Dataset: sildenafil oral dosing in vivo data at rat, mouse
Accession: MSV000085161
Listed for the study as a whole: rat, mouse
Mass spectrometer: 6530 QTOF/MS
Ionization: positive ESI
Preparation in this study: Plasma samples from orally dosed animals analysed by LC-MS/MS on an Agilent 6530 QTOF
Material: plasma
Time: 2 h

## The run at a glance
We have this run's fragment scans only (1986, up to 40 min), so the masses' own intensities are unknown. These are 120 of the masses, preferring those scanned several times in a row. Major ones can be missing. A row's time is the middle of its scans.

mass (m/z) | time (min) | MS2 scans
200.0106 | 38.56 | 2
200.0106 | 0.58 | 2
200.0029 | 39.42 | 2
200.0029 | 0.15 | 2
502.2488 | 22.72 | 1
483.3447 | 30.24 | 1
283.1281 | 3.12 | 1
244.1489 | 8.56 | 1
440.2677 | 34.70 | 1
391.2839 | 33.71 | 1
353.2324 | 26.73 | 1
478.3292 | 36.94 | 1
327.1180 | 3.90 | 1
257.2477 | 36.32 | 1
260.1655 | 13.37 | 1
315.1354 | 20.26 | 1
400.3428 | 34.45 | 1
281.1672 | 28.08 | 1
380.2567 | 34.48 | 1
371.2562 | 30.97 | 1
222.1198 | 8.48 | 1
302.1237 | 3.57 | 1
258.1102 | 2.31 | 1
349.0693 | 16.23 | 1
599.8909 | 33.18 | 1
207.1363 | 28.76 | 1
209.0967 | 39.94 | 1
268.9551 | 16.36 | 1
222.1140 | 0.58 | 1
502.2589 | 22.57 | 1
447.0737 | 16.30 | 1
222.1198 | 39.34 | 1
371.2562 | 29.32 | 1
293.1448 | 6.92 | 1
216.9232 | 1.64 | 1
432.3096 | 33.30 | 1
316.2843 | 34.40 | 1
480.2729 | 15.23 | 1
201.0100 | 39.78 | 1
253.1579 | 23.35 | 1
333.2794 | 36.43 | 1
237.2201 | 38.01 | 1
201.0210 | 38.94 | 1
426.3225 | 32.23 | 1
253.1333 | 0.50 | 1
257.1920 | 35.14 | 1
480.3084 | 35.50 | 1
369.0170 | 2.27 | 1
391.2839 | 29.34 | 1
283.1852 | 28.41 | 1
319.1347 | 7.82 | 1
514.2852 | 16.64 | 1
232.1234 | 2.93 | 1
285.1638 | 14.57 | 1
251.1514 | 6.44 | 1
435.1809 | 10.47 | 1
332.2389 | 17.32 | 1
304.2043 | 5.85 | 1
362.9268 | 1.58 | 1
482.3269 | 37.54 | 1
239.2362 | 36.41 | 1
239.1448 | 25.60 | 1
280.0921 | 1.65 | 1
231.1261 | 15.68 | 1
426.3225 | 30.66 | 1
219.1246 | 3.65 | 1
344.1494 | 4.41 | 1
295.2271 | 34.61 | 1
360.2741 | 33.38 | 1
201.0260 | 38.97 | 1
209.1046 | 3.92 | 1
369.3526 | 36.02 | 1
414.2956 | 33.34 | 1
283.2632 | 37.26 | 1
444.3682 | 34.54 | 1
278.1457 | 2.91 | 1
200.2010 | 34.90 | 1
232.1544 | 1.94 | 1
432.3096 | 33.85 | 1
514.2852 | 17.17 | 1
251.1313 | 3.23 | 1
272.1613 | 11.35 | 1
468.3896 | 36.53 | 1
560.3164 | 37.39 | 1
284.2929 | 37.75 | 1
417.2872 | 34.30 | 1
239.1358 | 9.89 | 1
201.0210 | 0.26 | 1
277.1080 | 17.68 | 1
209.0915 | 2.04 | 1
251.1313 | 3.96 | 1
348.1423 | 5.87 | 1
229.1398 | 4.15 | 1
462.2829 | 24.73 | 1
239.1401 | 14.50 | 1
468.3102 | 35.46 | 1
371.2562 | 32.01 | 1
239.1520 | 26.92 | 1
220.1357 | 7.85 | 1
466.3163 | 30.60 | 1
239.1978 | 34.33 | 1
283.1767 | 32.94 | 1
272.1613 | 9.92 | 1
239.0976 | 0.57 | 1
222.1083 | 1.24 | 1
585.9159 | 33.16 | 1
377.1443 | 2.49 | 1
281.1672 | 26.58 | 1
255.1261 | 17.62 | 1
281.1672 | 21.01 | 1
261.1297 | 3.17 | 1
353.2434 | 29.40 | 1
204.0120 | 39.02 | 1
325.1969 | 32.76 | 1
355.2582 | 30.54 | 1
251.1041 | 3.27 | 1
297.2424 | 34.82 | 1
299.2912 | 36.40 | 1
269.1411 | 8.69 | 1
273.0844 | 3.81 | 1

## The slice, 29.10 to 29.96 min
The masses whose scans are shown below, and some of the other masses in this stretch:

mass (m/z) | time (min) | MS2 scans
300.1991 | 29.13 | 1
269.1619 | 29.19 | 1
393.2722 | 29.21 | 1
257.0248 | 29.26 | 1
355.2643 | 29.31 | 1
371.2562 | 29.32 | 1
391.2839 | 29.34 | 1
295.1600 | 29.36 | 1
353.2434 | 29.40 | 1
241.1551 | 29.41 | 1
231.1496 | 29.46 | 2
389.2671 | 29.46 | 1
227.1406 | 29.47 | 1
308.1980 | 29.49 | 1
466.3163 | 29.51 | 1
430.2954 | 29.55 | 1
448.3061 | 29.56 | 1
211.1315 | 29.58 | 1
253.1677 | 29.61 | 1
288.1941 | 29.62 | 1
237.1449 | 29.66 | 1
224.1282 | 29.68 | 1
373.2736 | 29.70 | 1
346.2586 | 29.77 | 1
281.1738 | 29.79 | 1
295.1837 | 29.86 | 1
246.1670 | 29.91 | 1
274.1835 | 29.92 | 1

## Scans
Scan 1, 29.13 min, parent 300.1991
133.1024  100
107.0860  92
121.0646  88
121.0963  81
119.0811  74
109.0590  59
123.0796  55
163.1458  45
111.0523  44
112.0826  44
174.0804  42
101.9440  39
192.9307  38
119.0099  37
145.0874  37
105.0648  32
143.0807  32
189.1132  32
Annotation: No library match. No confident formula. Fragments with one fitting formula: 107.0860 C8H11+.

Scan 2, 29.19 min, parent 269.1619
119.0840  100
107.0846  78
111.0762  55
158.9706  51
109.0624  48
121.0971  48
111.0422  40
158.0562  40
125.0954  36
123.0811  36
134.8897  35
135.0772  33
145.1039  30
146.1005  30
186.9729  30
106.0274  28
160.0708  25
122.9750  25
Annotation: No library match. No confident formula. Fragments with one fitting formula: 121.0971 C4H13N2O2+.

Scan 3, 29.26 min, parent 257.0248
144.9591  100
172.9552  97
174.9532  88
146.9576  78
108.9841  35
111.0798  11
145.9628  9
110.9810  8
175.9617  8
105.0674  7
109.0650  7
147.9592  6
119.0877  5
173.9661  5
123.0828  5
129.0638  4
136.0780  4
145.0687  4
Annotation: Likely inorganic or metal-containing ion.

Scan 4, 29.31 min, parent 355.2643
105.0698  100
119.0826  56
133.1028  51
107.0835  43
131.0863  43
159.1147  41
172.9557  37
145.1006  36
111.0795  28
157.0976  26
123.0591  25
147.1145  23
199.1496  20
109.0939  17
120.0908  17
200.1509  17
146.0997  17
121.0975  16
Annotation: Best ion formula, uncertain: C24H35O2+. This scan alone may not settle the call. Much of the strong signal is not assigned to this ion.

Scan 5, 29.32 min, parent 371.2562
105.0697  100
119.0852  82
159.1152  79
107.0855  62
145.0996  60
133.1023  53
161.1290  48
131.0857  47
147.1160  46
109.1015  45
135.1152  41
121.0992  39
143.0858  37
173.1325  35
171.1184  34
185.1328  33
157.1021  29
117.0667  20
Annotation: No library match. No confident formula. Fragments with one fitting formula: 173.1325 C13H17+, 161.1290 C7H17N2O2+, 143.0858 C11H11+, 131.0857 C10H11+, 109.1015 C8H13+, 107.0855 C8H11+, 105.0697 C8H9+.

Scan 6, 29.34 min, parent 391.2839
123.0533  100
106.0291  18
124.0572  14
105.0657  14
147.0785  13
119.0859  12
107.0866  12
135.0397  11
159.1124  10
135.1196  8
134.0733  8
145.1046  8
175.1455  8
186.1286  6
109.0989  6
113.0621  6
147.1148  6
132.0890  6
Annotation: Best ion formula, uncertain: C24H39O4+. This scan alone may not settle the call. Much of the strong signal is not assigned to this ion.

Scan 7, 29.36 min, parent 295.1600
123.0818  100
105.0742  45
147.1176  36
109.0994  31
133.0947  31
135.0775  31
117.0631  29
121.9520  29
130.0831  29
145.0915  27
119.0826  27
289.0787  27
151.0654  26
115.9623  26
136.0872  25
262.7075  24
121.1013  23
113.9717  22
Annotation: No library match. No confident formula. Fragments with one fitting formula: 136.0872 C7H10N3+.

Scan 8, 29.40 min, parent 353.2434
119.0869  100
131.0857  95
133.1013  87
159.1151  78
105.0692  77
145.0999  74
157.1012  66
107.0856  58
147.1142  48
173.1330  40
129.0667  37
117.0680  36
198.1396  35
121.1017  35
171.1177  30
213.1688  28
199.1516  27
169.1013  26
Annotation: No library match. No confident formula. Fragments with one fitting formula: 173.1330 C13H17+, 157.1012 C12H13+, 133.1013 C10H13+, 131.0857 C10H11+, 121.1017 C9H13+, 107.0856 C8H11+.

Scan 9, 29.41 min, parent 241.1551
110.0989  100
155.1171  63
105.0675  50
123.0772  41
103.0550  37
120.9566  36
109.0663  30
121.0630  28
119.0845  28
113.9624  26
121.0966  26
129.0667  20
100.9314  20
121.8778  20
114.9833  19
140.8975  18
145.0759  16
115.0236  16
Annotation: Best ion formula, uncertain: C12H21N2O3+. This scan alone may not settle the call. Much of the strong signal is not assigned to this ion.

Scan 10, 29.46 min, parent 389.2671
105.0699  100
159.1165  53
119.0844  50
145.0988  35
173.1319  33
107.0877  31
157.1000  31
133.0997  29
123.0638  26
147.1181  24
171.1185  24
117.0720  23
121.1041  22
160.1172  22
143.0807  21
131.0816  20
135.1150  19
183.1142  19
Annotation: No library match. No confident formula. Fragments with one fitting formula: 131.0816 C5H11N2O2+, 105.0699 C8H9+.

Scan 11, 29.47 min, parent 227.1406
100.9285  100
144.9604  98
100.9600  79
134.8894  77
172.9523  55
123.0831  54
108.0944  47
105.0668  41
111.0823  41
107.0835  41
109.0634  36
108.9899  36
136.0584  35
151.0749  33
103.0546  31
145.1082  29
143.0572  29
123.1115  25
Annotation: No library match. No confident formula. Fragments with one fitting formula: 103.0546 C8H7+.

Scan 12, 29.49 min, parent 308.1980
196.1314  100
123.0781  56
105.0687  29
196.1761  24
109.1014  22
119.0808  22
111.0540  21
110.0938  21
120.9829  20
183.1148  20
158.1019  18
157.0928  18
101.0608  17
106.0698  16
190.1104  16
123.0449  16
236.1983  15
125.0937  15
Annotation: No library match. No confident formula. Fragments with one fitting formula: 109.1014 C8H13+.

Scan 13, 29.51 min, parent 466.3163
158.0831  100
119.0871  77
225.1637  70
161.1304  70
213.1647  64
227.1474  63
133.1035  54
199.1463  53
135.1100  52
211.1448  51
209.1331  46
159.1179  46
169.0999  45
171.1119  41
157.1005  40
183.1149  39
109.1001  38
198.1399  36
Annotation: Ion formula C26H44NO6+; adduct and structure open. Much of the strong signal is not assigned to this ion.

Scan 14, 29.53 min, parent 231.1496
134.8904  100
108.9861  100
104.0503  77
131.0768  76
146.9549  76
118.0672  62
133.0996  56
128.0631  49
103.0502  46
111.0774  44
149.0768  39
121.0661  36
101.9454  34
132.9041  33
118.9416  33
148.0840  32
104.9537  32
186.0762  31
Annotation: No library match. No confident formula.

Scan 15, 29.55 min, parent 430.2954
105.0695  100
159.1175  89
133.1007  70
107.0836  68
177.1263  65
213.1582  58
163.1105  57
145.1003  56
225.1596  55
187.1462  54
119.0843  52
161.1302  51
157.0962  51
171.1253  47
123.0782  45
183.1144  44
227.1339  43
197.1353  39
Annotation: Ion formula C26H40NO4+; adduct and structure open. Much of the strong signal is not assigned to this ion.

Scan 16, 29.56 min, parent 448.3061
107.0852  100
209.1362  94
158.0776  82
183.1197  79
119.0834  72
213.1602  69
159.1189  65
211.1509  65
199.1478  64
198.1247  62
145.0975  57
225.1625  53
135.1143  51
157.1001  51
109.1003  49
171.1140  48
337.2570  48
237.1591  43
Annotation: Ion formula C26H42NO5+; adduct and structure open. Much of the strong signal is not assigned to this ion.

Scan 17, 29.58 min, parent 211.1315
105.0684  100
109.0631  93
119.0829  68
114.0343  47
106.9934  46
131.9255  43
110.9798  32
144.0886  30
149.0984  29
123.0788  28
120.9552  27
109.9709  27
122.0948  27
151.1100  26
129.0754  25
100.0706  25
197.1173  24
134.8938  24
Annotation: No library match. No confident formula. Mass differences fit C2H4O2 to 151.1100.

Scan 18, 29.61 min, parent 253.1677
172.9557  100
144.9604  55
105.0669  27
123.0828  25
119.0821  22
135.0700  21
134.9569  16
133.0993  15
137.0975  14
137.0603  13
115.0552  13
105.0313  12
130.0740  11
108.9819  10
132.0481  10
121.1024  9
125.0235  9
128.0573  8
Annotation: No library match. No confident formula. Fragments with one fitting formula: 119.0821 C4H11N2O2+.

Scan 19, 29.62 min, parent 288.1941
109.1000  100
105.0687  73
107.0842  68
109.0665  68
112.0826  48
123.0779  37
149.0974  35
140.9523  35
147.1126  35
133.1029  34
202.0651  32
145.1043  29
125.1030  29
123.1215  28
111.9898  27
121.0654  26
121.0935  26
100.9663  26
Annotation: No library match. No confident formula.

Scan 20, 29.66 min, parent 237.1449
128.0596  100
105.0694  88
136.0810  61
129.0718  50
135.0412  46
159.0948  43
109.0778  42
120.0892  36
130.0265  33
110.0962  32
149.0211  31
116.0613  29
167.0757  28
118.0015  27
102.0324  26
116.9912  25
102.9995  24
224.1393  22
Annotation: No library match. No confident formula.

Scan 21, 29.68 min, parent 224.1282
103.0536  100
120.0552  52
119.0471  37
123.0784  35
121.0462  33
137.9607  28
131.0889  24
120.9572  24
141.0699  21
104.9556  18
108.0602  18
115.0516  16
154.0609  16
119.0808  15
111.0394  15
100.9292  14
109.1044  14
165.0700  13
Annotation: Best ion formula, uncertain: C12H18NO3+. Much of the strong signal is not assigned to this ion.

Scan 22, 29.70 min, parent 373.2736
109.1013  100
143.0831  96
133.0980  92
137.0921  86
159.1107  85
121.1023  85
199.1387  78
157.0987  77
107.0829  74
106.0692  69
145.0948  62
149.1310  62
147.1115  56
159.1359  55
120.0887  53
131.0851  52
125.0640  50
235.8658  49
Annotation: Best ion formula, uncertain: C24H37O3+. Much of the strong signal is not assigned to this ion.

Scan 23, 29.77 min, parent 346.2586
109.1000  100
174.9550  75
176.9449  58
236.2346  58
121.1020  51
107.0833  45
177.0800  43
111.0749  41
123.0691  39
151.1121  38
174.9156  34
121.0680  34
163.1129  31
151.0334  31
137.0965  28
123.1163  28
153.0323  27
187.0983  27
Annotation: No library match. No confident formula. Fragments with one fitting formula: 137.0965 C9H13O+.

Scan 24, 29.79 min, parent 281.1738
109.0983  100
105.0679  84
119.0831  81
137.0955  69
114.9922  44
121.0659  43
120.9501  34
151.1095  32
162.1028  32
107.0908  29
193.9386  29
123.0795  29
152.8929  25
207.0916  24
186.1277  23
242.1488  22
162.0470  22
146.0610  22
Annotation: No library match. No confident formula. Fragments with one fitting formula: 162.1028 C9H12N3+.

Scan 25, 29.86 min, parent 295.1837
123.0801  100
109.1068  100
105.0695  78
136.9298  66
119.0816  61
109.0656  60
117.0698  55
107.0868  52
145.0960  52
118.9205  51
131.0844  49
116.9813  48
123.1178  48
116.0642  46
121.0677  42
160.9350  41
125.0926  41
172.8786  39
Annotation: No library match. No confident formula. Fragments with one fitting formula: 117.0698 C9H9+.

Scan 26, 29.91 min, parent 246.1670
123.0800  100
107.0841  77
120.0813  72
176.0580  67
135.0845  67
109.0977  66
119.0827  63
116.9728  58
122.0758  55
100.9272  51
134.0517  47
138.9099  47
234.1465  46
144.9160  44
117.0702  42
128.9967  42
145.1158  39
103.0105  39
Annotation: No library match. No confident formula.

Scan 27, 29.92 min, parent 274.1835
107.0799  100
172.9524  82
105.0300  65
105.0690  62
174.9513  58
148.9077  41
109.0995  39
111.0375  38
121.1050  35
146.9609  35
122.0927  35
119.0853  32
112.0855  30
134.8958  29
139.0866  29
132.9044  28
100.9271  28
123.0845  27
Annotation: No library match. No confident formula.

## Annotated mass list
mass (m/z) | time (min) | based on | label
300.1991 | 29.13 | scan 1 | not assigned
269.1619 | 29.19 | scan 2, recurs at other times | not assigned (perhaps background, or a peak's tail)
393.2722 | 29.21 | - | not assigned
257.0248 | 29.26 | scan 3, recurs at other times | probably an inorganic or metal-containing ion (perhaps background, or a peak's tail)
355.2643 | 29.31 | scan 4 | tentatively C24H35O2+ (the spectrum may be mixed)
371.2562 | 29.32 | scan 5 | not assigned
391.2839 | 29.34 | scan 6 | tentatively C24H39O4+ (the spectrum may be mixed)
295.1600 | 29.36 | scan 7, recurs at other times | not assigned (perhaps background, or a peak's tail)
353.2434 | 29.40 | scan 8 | not assigned
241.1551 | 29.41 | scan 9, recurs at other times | tentatively C12H21N2O3+ (the spectrum may be mixed) (perhaps background, or a peak's tail)
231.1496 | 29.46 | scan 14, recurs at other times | not assigned (perhaps background, or a peak's tail)
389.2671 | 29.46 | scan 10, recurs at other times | not assigned (perhaps background, or a peak's tail)
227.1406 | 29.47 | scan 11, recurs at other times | not assigned (perhaps background, or a peak's tail)
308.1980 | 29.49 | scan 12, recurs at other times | not assigned (perhaps background, or a peak's tail)
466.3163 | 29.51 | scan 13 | probably C26H44NO6+ (the spectrum may be mixed)
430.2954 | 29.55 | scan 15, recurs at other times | probably C26H40NO4+ (the spectrum may be mixed) (perhaps background, or a peak's tail)
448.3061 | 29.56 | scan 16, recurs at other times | probably C26H42NO5+ (the spectrum may be mixed) (perhaps background, or a peak's tail)
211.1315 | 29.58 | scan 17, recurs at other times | not assigned (perhaps background, or a peak's tail)
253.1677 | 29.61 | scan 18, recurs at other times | not assigned (perhaps background, or a peak's tail)
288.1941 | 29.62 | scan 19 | not assigned
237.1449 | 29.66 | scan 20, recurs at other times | not assigned (perhaps background, or a peak's tail)
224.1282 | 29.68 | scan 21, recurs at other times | tentatively C12H18NO3+ (the spectrum may be mixed) (perhaps background, or a peak's tail)
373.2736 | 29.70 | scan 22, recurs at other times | tentatively C24H37O3+ (the spectrum may be mixed) (perhaps background, or a peak's tail)
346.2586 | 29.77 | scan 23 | not assigned
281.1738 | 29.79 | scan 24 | not assigned
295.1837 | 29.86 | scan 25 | not assigned
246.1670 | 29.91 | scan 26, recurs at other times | not assigned (perhaps background, or a peak's tail)
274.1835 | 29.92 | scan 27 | not assigned